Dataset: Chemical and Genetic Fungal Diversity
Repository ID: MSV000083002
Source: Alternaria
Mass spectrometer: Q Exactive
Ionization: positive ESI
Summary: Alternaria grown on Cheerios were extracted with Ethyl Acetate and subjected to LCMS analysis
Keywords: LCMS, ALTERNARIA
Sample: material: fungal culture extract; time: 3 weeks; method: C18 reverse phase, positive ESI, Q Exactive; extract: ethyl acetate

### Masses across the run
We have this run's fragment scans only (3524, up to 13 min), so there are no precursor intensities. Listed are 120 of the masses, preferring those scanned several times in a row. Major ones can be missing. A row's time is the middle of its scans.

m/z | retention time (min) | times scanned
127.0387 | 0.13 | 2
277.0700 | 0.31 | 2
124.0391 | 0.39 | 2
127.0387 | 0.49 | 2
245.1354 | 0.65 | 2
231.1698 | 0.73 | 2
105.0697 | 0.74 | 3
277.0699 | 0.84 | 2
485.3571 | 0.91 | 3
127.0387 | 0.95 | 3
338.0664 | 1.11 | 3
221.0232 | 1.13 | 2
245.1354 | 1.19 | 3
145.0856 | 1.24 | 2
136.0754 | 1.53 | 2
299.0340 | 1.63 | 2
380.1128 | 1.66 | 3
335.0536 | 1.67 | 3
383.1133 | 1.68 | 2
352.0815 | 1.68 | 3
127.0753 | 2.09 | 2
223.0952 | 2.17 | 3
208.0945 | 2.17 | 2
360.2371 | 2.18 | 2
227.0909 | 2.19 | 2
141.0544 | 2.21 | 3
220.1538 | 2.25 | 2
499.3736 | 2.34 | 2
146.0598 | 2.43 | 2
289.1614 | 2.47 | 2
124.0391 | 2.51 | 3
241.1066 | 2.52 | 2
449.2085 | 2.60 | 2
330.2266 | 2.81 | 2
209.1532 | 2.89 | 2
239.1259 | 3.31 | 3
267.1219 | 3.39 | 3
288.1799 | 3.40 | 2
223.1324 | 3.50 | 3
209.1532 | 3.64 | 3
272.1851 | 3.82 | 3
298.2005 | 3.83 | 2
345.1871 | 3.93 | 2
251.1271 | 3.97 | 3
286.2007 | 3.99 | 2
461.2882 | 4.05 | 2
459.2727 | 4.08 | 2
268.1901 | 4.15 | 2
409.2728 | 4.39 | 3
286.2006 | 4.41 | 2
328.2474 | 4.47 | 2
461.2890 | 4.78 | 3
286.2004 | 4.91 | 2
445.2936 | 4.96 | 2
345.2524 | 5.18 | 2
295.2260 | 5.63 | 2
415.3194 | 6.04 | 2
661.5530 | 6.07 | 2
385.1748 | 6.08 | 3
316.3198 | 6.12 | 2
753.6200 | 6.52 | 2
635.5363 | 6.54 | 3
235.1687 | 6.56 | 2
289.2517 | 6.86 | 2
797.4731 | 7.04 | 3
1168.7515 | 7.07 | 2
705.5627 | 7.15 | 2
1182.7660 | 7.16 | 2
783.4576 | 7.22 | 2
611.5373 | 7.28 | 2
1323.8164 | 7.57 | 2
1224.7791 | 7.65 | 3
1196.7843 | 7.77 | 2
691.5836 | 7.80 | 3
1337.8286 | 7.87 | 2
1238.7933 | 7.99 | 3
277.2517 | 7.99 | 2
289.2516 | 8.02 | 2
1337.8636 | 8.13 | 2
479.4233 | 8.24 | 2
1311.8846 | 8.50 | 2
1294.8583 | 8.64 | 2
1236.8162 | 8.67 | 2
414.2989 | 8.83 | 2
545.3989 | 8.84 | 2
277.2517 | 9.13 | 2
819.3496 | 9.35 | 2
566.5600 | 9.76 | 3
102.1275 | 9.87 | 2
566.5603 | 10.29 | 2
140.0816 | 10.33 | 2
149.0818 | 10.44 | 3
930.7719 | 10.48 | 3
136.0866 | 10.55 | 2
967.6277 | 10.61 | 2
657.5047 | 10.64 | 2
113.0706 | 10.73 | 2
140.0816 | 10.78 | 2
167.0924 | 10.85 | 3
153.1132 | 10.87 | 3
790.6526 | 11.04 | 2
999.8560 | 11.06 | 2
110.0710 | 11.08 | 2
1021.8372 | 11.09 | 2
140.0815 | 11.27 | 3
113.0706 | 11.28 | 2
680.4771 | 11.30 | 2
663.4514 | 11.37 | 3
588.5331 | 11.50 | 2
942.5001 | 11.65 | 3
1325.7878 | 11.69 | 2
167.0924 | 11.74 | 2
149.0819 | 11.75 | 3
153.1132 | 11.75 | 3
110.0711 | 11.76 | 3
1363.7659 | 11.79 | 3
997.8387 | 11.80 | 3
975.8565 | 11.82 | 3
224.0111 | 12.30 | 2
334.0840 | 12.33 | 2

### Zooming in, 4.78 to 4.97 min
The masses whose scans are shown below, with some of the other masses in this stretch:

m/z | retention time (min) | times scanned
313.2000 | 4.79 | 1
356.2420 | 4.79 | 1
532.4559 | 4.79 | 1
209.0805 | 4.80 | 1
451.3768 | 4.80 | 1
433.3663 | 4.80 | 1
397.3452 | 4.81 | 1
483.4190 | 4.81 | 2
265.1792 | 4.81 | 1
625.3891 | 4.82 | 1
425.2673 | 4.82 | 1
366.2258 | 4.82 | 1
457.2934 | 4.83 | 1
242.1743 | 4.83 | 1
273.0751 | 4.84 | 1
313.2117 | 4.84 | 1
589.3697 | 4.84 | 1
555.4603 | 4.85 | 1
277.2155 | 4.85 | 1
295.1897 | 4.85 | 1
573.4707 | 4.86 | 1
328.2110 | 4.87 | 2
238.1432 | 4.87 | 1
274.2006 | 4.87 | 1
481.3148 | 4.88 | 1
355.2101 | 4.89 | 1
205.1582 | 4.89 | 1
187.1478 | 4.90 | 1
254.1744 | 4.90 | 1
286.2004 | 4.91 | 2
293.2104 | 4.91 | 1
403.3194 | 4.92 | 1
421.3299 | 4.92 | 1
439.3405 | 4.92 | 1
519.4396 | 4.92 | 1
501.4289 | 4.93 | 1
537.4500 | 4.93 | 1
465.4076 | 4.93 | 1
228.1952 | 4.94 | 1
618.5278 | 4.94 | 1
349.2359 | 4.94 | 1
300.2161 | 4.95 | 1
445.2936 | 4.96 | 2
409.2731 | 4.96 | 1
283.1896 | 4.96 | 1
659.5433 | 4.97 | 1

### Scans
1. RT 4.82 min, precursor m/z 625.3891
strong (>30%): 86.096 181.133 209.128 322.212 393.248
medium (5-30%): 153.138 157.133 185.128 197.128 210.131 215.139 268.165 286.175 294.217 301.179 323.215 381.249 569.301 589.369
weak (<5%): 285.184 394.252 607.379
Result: Best ion formula, uncertain: C30H53N6O8+. Estimated probability 0.65.
Fragment ions: 86.096 = C5H12N+; 153.138 = C9H17N2+; 157.133 = C8H17N2O+; 181.133 = C10H17N2O+; 185.128 = C9H17N2O2+; 197.128 = C10H17N2O2+; 209.128 = C11H17N2O2+; 215.139 = C10H19N2O3+; 268.165 = C13H22N3O3+; 286.175 = C13H24N3O4+; 294.217 = C16H28N3O2+; 301.179 = C19H25O3+; 322.212 = C17H28N3O3+; 589.369 = C30H49N6O6+ loss of 2 H2O; 607.379 = C30H51N6O7+ loss of H2O

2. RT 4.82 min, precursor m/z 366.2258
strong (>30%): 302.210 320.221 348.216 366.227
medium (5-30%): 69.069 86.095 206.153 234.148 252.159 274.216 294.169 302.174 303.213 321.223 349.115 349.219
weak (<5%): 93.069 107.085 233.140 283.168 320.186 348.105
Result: C20H32NO5+; most likely C20H31NO5 as [M+H]+. No structure assigned. Estimated probability 0.94.
Fragment ions: 69.069 = C5H9+; 107.085 = C8H11+; 206.153 = C13H20NO+ loss of C7H12O4; 234.148 = C14H20NO2+ loss of C6H12O3; 252.159 = C14H22NO3+ loss of C6H10O2; 274.216 = C18H28NO+ loss of C2H4O4; 283.168 = C19H23O2+; 294.169 = C16H24NO4+ loss of C4H8O; 302.174 = C18H24NO3+; 302.210 = C19H28NO2+ loss of CH2O2 + H2O; 320.186 = C18H26NO4+ loss of C2H6O; 320.221 = C19H30NO3+ loss of CH2O2; 348.216 = C20H30NO4+ loss of H2O; 366.227 = precursor

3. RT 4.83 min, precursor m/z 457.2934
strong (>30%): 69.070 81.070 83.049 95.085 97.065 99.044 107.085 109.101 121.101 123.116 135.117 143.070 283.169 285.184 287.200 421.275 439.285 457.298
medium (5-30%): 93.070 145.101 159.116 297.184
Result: Fragments with one fitting formula: 159.116 C12H15+, 145.101 C11H13+, 143.070 C7H11O3+, 135.117 C10H15+, 109.101 C8H13+, 107.085 C8H11+, 99.044 C5H7O2+, 97.065 C6H9O+, 95.085 C7H11+, 93.070 C7H9+, 83.049 C5H7O+, 81.070 C6H9+, 69.070 C5H9+. No confident formula. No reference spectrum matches.

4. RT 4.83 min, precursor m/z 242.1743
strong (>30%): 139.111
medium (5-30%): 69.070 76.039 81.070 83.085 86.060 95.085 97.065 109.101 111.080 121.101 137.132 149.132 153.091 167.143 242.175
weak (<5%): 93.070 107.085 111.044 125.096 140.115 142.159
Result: The ion is C13H24NO3+. Estimated probability 0.99.
Fragment ions: 69.070 = C5H9+ loss of C8H15NO3; 76.039 = C2H6NO2+ loss of C11H18O; 81.070 = C6H9+ loss of C7H15NO3; 83.085 = C6H11+ loss of C7H13NO3; 86.060 = C4H8NO+ loss of C9H16O2; 95.085 = C7H11+ loss of C6H13NO3; 97.065 = C6H9O+ loss of C7H15NO2; 107.085 = C8H11+ loss of C5H13NO3; 109.101 = C8H13+ loss of C5H11NO3; 111.044 = C6H7O2+ loss of C7H17NO; 111.080 = C7H11O+ loss of C6H13NO2; 137.132 = C10H17+ loss of C3H7NO3; 139.111 = C9H15O+ loss of C4H9NO2; 149.132 = C11H17+ loss of C2H7NO3; 153.091 = C9H13O2+ loss of C4H11NO; 167.143 = C11H19O+ loss of C2H5NO2; 242.175 = precursor

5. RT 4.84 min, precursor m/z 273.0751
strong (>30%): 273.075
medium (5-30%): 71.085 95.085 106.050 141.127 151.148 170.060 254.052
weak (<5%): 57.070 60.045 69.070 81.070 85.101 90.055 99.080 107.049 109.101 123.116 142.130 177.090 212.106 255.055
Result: The ion is C15H13O5+. A better scan would help confirm this.

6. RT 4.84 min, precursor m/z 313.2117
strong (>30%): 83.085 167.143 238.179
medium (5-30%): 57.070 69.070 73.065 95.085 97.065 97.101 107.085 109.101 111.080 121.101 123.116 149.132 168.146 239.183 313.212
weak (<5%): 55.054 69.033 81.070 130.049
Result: The ion is C16H29N2O4+. Estimated probability 0.97.
Fragment ions: 55.054 = C4H7+; 57.070 = C4H9+; 69.070 = C5H9+; 73.065 = C4H9O+; 81.070 = C6H9+; 83.085 = C6H11+; 95.085 = C7H11+; 97.065 = C6H9O+; 97.101 = C7H13+; 107.085 = C8H11+; 109.101 = C8H13+; 111.080 = C7H11O+; 130.049 = C5H8NO3+ loss of C11H21NO; 149.132 = C11H17+ loss of C5H12N2O4; 167.143 = C11H19O+ loss of C5H10N2O3; 238.179 = C14H24NO2+ loss of C2H5NO2; 313.212 = precursor

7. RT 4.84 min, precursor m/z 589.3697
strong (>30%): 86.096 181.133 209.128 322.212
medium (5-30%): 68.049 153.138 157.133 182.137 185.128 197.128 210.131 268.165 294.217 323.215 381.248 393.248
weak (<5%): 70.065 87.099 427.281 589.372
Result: Best ion formula, uncertain: C30H49N6O6+. Estimated probability 0.51.
Fragment ions: 68.049 = C4H6N+; 86.096 = C5H12N+; 153.138 = C9H17N2+; 157.133 = C8H17N2O+; 181.133 = C10H17N2O+; 185.128 = C9H17N2O2+; 197.128 = C10H17N2O2+; 209.128 = C11H17N2O2+; 268.165 = C13H22N3O3+; 294.217 = C16H28N3O2+; 322.212 = C17H28N3O3+; 381.248 = C19H33N4O4+; 393.248 = C20H33N4O4+ loss of C10H16N2O2; 589.372 = precursor

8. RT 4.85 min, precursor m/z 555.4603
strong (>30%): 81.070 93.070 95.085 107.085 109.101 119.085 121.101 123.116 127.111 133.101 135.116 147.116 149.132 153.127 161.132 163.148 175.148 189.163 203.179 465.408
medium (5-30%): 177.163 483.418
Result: Tentative formulas, best first: C33H63O6+, score 0.88. If right, neutral C33H62O6, [M+H]+. Assuming C33H63O6+: peaks explained: 483.418 C33H55O2+, 465.408 C33H53O+, 203.179 C15H23+, 189.163 C14H21+, 177.163 C13H21+, 175.148 C13H19+, 163.148 C12H19+, 161.132 C12H17+, 153.127 C10H17O+, 149.132 C11H17+, 147.116 C11H15+, 135.116 C10H15+, 133.101 C10H13+, 127.111 C8H15O+, 119.085 C9H11+, 109.101 C8H13+, 107.085 C8H11+, 95.085 C7H11+, 93.070 C7H9+, 81.070 C6H9+. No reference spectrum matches.

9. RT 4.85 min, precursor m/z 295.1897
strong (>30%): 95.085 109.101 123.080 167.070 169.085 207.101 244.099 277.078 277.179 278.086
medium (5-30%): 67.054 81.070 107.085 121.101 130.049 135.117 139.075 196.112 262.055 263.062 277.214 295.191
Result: C17H27O4+; most likely C17H26O4 as [M+H]+. No structure assigned. Estimated probability 0.85.
Fragment ions: 67.054 = C5H7+; 81.070 = C6H9+; 95.085 = C7H11+; 107.085 = C8H11+ loss of C9H16O4; 109.101 = C8H13+ loss of C9H14O4; 123.080 = C8H11O+ loss of C9H16O3; 135.117 = C10H15+ loss of C7H12O4; 139.075 = C8H11O2+ loss of C9H16O2; 167.070 = C9H11O3+ loss of C8H16O; 169.085 = C9H13O3+ loss of C8H14O; 207.101 = C12H15O3+ loss of C5H12O; 277.179 = C17H25O3+ loss of H2O; 295.191 = precursor

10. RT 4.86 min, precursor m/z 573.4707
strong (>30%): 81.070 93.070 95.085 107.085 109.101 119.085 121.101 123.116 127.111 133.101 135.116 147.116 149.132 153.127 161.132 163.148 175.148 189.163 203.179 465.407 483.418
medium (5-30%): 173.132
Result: Tentative formulas, best first: C33H65O7+, score 0.82. If right, neutral C33H64O7, [M+H]+. Assuming C33H65O7+: assigned product ions: 483.418 C33H55O2+, 203.179 C15H23+, 189.163 C14H21+, 175.148 C13H19+, 173.132 C13H17+, 163.148 C12H19+, 161.132 C12H17+, 153.127 C10H17O+, 149.132 C11H17+, 147.116 C11H15+, 135.116 C10H15+, 133.101 C10H13+, 127.111 C8H15O+, 119.085 C9H11+, 109.101 C8H13+, 107.085 C8H11+, 95.085 C7H11+, 93.070 C7H9+, 81.070 C6H9+. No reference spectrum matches.

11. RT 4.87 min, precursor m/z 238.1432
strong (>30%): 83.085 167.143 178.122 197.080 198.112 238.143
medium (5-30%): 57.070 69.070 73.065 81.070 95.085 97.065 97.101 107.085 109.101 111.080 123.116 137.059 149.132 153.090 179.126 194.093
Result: Best ion formula, uncertain: C13H20NO3+. Estimated probability 0.78.
Fragment ions: 57.070 = C4H9+ loss of C9H11NO3; 69.070 = C5H9+ loss of C8H11NO3; 73.065 = C4H9O+ loss of C9H11NO2; 81.070 = C6H9+ loss of C7H11NO3; 83.085 = C6H11+ loss of C7H9NO3; 95.085 = C7H11+ loss of C6H9NO3; 97.065 = C6H9O+ loss of C7H11NO2; 97.101 = C7H13+ loss of C6H7NO3; 107.085 = C8H11+ loss of C5H9NO3; 109.101 = C8H13+ loss of C5H7NO3; 111.080 = C7H11O+ loss of C6H9NO2; 137.059 = C8H9O2+ loss of C5H11NO; 149.132 = C11H17+ loss of C2H3NO3; 153.090 = C9H13O2+ loss of C4H7NO; 167.143 = C11H19O+ loss of C2HNO2; 178.122 = C11H16NO+ loss of C2H4O2; 198.112 = C10H16NO3+ loss of C3H4; 238.143 = precursor

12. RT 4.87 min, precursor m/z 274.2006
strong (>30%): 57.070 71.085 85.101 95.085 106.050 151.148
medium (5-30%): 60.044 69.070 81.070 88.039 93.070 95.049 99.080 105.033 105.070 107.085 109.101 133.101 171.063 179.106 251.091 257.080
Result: C14H28NO4+; most likely C14H27NO4 as [M+H]+. No structure assigned. Estimated probability 0.99.
Fragment ions: 57.070 = C4H9+; 60.044 = C2H6NO+; 69.070 = C5H9+; 71.085 = C5H11+; 81.070 = C6H9+ loss of C8H19NO4; 85.101 = C6H13+ loss of C8H15NO4; 88.039 = C3H6NO2+ loss of C11H22O2; 93.070 = C7H9+; 95.049 = C6H7O+; 95.085 = C7H11+ loss of C7H17NO4; 99.080 = C6H11O+ loss of C8H17NO3; 105.033 = C7H5O+; 105.070 = C8H9+; 106.050 = C3H8NO3+ loss of C11H20O; 107.085 = C8H11+; 109.101 = C8H13+ loss of C6H15NO4; 133.101 = C10H13+; 151.148 = C11H19+ loss of C3H9NO4; 179.106 = C11H15O2+

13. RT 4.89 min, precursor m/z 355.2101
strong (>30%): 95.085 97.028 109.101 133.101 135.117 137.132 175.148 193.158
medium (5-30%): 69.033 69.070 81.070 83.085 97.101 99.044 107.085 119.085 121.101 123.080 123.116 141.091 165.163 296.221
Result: The ion is C19H31O6+. Estimated probability 0.99.
Fragment ions: 69.033 = C4H5O+; 69.070 = C5H9+; 81.070 = C6H9+; 83.085 = C6H11+; 95.085 = C7H11+; 97.028 = C5H5O2+; 97.101 = C7H13+; 99.044 = C5H7O2+; 107.085 = C8H11+; 109.101 = C8H13+; 119.085 = C9H11+; 123.080 = C8H11O+; 133.101 = C10H13+; 135.117 = C10H15+; 137.132 = C10H17+; 141.091 = C8H13O2+; 165.163 = C12H21+ loss of C7H10O6; 175.148 = C13H19+ loss of C6H12O6; 193.158 = C13H21O+ loss of C6H10O5

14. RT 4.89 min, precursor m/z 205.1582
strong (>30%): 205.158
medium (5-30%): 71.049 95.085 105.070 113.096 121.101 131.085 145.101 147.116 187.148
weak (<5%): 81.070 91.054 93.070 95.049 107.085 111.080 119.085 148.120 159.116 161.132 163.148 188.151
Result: The ion is C14H21O+. Estimated probability 1.00.
Fragment ions: 71.049 = C4H7O+ loss of C10H14; 81.070 = C6H9+ loss of C8H12O; 91.054 = C7H7+ loss of C7H14O; 93.070 = C7H9+ loss of C7H12O; 95.049 = C6H7O+ loss of C8H14; 95.085 = C7H11+ loss of C7H10O; 105.070 = C8H9+ loss of C6H12O; 107.085 = C8H11+ loss of C6H10O; 111.080 = C7H11O+ loss of C7H10; 113.096 = C7H13O+ loss of C7H8; 119.085 = C9H11+ loss of C5H10O; 131.085 = C10H11+ loss of C4H10O; 145.101 = C11H13+ loss of C3H8O; 147.116 = C11H15+ loss of C3H6O; 159.116 = C12H15+ loss of C2H6O; 161.132 = C12H17+ loss of C2H4O; 163.148 = C12H19+ loss of C2H2O; 187.148 = C14H19+ loss of H2O; 205.158 = precursor

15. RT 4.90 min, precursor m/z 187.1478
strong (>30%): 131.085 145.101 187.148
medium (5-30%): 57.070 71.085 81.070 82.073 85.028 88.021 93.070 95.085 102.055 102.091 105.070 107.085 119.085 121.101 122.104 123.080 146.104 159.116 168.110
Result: The ion is C14H19+. Estimated probability 0.99.
Fragment ions: 57.070 = C4H9+ loss of C10H10; 71.085 = C5H11+ loss of C9H8; 81.070 = C6H9+ loss of C8H10; 93.070 = C7H9+ loss of C7H10; 95.085 = C7H11+ loss of C7H8; 105.070 = C8H9+ loss of C6H10; 107.085 = C8H11+ loss of C6H8; 119.085 = C9H11+ loss of C5H8; 131.085 = C10H11+ loss of C4H8; 145.101 = C11H13+ loss of C3H6; 159.116 = C12H15+ loss of C2H4; 187.148 = precursor

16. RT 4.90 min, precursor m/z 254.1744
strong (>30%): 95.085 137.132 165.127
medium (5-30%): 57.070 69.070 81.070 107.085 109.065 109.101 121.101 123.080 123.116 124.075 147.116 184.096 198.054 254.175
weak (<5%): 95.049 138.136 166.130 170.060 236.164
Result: The ion is C14H24NO3+. Estimated probability 1.00.
Fragment ions: 57.070 = C4H9+ loss of C10H15NO3; 69.070 = C5H9+ loss of C9H15NO3; 81.070 = C6H9+ loss of C8H15NO3; 95.049 = C6H7O+ loss of C8H17NO2; 95.085 = C7H11+ loss of C7H13NO3; 107.085 = C8H11+ loss of C6H13NO3; 109.065 = C7H9O+ loss of C7H15NO2; 109.101 = C8H13+ loss of C6H11NO3; 123.080 = C8H11O+ loss of C6H13NO2; 124.075 = C7H10NO+ loss of C7H14O2; 137.132 = C10H17+ loss of C4H7NO3; 147.116 = C11H15+ loss of C3H9NO3; 165.127 = C11H17O+ loss of C3H7NO2; 184.096 = C9H14NO3+ loss of C5H10; 236.164 = C14H22NO2+ loss of H2O; 254.175 = precursor

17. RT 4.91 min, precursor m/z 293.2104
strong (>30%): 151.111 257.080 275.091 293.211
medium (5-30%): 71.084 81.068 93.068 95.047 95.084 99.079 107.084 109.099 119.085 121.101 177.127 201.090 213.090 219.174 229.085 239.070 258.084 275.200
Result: The ion is C18H29O3+. A better scan would help confirm this. Some main peaks are unassigned, so the spectrum may be mixed.

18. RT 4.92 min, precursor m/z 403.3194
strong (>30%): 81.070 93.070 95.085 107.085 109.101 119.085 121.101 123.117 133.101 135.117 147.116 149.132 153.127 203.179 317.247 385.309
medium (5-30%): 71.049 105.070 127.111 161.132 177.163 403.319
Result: The ion is C26H43O3+. Estimated probability 0.99.
Fragment ions: 71.049 = C4H7O+; 81.070 = C6H9+; 93.070 = C7H9+; 95.085 = C7H11+; 105.070 = C8H9+; 107.085 = C8H11+; 109.101 = C8H13+; 119.085 = C9H11+; 127.111 = C8H15O+; 133.101 = C10H13+; 135.117 = C10H15+; 147.116 = C11H15+; 149.132 = C11H17+; 153.127 = C10H17O+; 161.132 = C12H17+; 177.163 = C13H21+; 203.179 = C15H23+; 317.247 = C21H33O2+ loss of C5H10O; 385.309 = C26H41O2+ loss of H2O; 403.319 = precursor

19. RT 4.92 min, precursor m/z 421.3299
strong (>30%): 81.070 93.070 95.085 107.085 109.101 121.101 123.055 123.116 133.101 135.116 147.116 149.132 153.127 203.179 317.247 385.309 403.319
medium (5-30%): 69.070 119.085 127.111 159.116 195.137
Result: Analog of Panaxatriol (CC1(C)CCCC(C)(C2CCC3(C)C2C(O)CC2C4(C)CCC(O)C(C)(C)C4C(O)CC23C)O1); mass difference -56.0626, -C4H8. Ion C26H45O4+, neutral C26H44O4. The scaffold is a hypothesis.
Fragment ions: 69.070 = C5H9+; 81.070 = C6H9+; 93.070 = C7H9+; 95.085 = C7H11+; 107.085 = C8H11+; 109.101 = C8H13+; 119.085 = C9H11+; 127.111 = C8H15O+; 133.101 = C10H13+; 135.116 = C10H15+; 147.116 = C11H15+; 149.132 = C11H17+; 159.116 = C12H15+; 203.179 = C15H23+; 385.309 = C26H41O2+ loss of 2 H2O; 403.319 = C26H43O3+ loss of H2O

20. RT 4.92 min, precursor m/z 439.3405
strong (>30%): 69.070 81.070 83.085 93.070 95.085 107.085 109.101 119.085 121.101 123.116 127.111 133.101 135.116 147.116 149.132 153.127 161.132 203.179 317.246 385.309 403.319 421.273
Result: The ion is C26H47O5+. Another ion of the same compound would help confirm this. Estimated probability 0.91.
Fragment ions: 69.070 = C5H9+; 81.070 = C6H9+; 83.085 = C6H11+; 93.070 = C7H9+; 95.085 = C7H11+; 107.085 = C8H11+; 109.101 = C8H13+; 119.085 = C9H11+; 127.111 = C8H15O+; 133.101 = C10H13+; 135.116 = C10H15+; 147.116 = C11H15+; 149.132 = C11H17+; 153.127 = C10H17O+; 161.132 = C12H17+; 203.179 = C15H23+; 385.309 = C26H41O2+ loss of 3 H2O; 403.319 = C26H43O3+ loss of 2 H2O

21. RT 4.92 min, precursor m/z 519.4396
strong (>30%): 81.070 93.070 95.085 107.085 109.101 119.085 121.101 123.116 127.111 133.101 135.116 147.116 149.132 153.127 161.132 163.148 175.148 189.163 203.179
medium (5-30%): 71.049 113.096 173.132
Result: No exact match. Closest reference: Panaxadiol, CC1(C)CCCC(C)(C2CCC3(C)C2C(O)CC2C4(C)CCC(O)C(C)(C)C4CCC23C)O1 ([M+H]+ 461.3989), shifted by +58.0419 (+C3H6O). Formula C33H58O4, [M+H]+. The formula is firmer than the structure.
Fragment ions: 71.049 = C4H7O+; 81.070 = C6H9+; 93.070 = C7H9+; 95.085 = C7H11+; 107.085 = C8H11+; 109.101 = C8H13+; 113.096 = C7H13O+; 119.085 = C9H11+; 127.111 = C8H15O+; 133.101 = C10H13+; 135.116 = C10H15+; 147.116 = C11H15+; 149.132 = C11H17+; 153.127 = C10H17O+; 161.132 = C12H17+; 163.148 = C12H19+; 173.132 = C13H17+; 175.148 = C13H19+; 189.163 = C14H21+; 203.179 = C15H23+

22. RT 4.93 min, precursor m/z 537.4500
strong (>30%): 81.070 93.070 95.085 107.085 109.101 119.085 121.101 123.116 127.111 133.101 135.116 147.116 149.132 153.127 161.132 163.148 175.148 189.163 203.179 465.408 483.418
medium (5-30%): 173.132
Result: Best ion formula, uncertain: C33H61O5+. Another ion of the same compound would help confirm this. Estimated probability 0.74.
Fragment ions: 81.070 = C6H9+; 93.070 = C7H9+; 95.085 = C7H11+; 107.085 = C8H11+; 109.101 = C8H13+; 119.085 = C9H11+; 127.111 = C8H15O+; 133.101 = C10H13+; 135.116 = C10H15+; 147.116 = C11H15+; 149.132 = C11H17+; 153.127 = C10H17O+; 161.132 = C12H17+; 163.148 = C12H19+; 173.132 = C13H17+; 175.148 = C13H19+; 189.163 = C14H21+; 203.179 = C15H23+; 465.408 = C33H53O+; 483.418 = C33H55O2+ loss of 3 H2O

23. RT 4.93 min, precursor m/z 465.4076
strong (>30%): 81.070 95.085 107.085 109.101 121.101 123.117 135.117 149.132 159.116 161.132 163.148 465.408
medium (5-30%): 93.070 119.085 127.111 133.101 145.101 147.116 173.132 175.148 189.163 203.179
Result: The ion is C33H53O+. Another ion of the same compound would help confirm this. Estimated probability 0.93.
Fragment ions: 81.070 = C6H9+; 93.070 = C7H9+; 95.085 = C7H11+; 107.085 = C8H11+; 109.101 = C8H13+; 119.085 = C9H11+; 127.111 = C8H15O+; 133.101 = C10H13+; 135.117 = C10H15+; 145.101 = C11H13+; 147.116 = C11H15+; 149.132 = C11H17+; 159.116 = C12H15+; 161.132 = C12H17+; 163.148 = C12H19+; 173.132 = C13H17+; 175.148 = C13H19+; 189.163 = C14H21+; 203.179 = C15H23+; 465.408 = precursor

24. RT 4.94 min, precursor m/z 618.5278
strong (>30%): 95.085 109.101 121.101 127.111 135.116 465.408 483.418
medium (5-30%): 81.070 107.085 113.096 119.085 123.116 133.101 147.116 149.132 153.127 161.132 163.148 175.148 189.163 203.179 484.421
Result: Fragments with one fitting formula: 163.148 C12H19+, 161.132 C12H17+, 153.127 C10H17O+, 149.132 C11H17+, 147.116 C11H15+, 135.116 C10H15+, 133.101 C10H13+, 127.111 C8H15O+, 119.085 C9H11+, 113.096 C7H13O+, 109.101 C8H13+, 107.085 C8H11+, 95.085 C7H11+, 81.070 C6H9+. Tentative formulas, best first: C35H72NO7+, score 0.40. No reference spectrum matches.

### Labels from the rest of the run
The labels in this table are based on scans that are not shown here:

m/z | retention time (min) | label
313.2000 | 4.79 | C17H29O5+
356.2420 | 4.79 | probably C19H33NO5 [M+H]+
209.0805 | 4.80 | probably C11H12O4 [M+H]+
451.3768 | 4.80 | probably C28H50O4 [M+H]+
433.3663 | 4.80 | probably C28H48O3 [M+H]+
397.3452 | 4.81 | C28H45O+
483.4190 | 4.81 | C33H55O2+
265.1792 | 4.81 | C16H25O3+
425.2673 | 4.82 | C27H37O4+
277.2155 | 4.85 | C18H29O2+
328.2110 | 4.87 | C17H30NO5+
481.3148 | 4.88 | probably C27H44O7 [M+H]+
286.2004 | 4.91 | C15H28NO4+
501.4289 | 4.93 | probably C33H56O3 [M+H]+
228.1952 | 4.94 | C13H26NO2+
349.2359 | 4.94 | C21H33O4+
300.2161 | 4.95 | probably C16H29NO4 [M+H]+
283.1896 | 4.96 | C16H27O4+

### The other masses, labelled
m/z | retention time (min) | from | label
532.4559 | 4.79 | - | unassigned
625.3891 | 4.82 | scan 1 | tentatively C30H53N6O8+
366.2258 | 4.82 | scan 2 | probably C20H31NO5 [M+H]+
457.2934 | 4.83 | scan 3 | unassigned
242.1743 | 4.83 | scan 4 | C13H24NO3+
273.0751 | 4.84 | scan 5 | probably C15H13O5+
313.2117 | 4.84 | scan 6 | C16H29N2O4+
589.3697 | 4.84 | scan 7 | tentatively C30H49N6O6+
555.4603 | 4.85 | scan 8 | unassigned
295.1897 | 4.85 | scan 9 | probably C17H26O4 [M+H]+
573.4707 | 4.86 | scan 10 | unassigned
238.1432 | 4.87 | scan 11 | tentatively C13H20NO3+
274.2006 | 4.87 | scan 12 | probably C14H27NO4 [M+H]+
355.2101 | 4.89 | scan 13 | C19H31O6+
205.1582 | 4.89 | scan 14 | C14H21O+
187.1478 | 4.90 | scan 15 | C14H19+
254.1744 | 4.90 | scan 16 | C14H24NO3+
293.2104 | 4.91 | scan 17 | probably C18H29O3+ (the spectrum may be mixed)
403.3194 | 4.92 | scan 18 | C26H43O3+
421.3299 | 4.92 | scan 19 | C26H45O4+
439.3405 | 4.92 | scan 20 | probably C26H47O5+
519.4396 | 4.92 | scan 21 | probably C33H58O4 [M+H]+
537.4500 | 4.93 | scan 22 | tentatively C33H61O5+
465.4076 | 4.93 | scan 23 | probably C33H53O+
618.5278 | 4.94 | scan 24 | unassigned
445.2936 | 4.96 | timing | probably [M+H-2H2O]+ of the molecule that gives 481.3148 (C27H44O7)
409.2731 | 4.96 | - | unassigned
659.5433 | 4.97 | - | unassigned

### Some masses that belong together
- At 4.88 min, 2 masses probably come from one molecule, C27H44O7: 481.3148 [M+H]+ and 445.2936 [M+H-2H2O]+.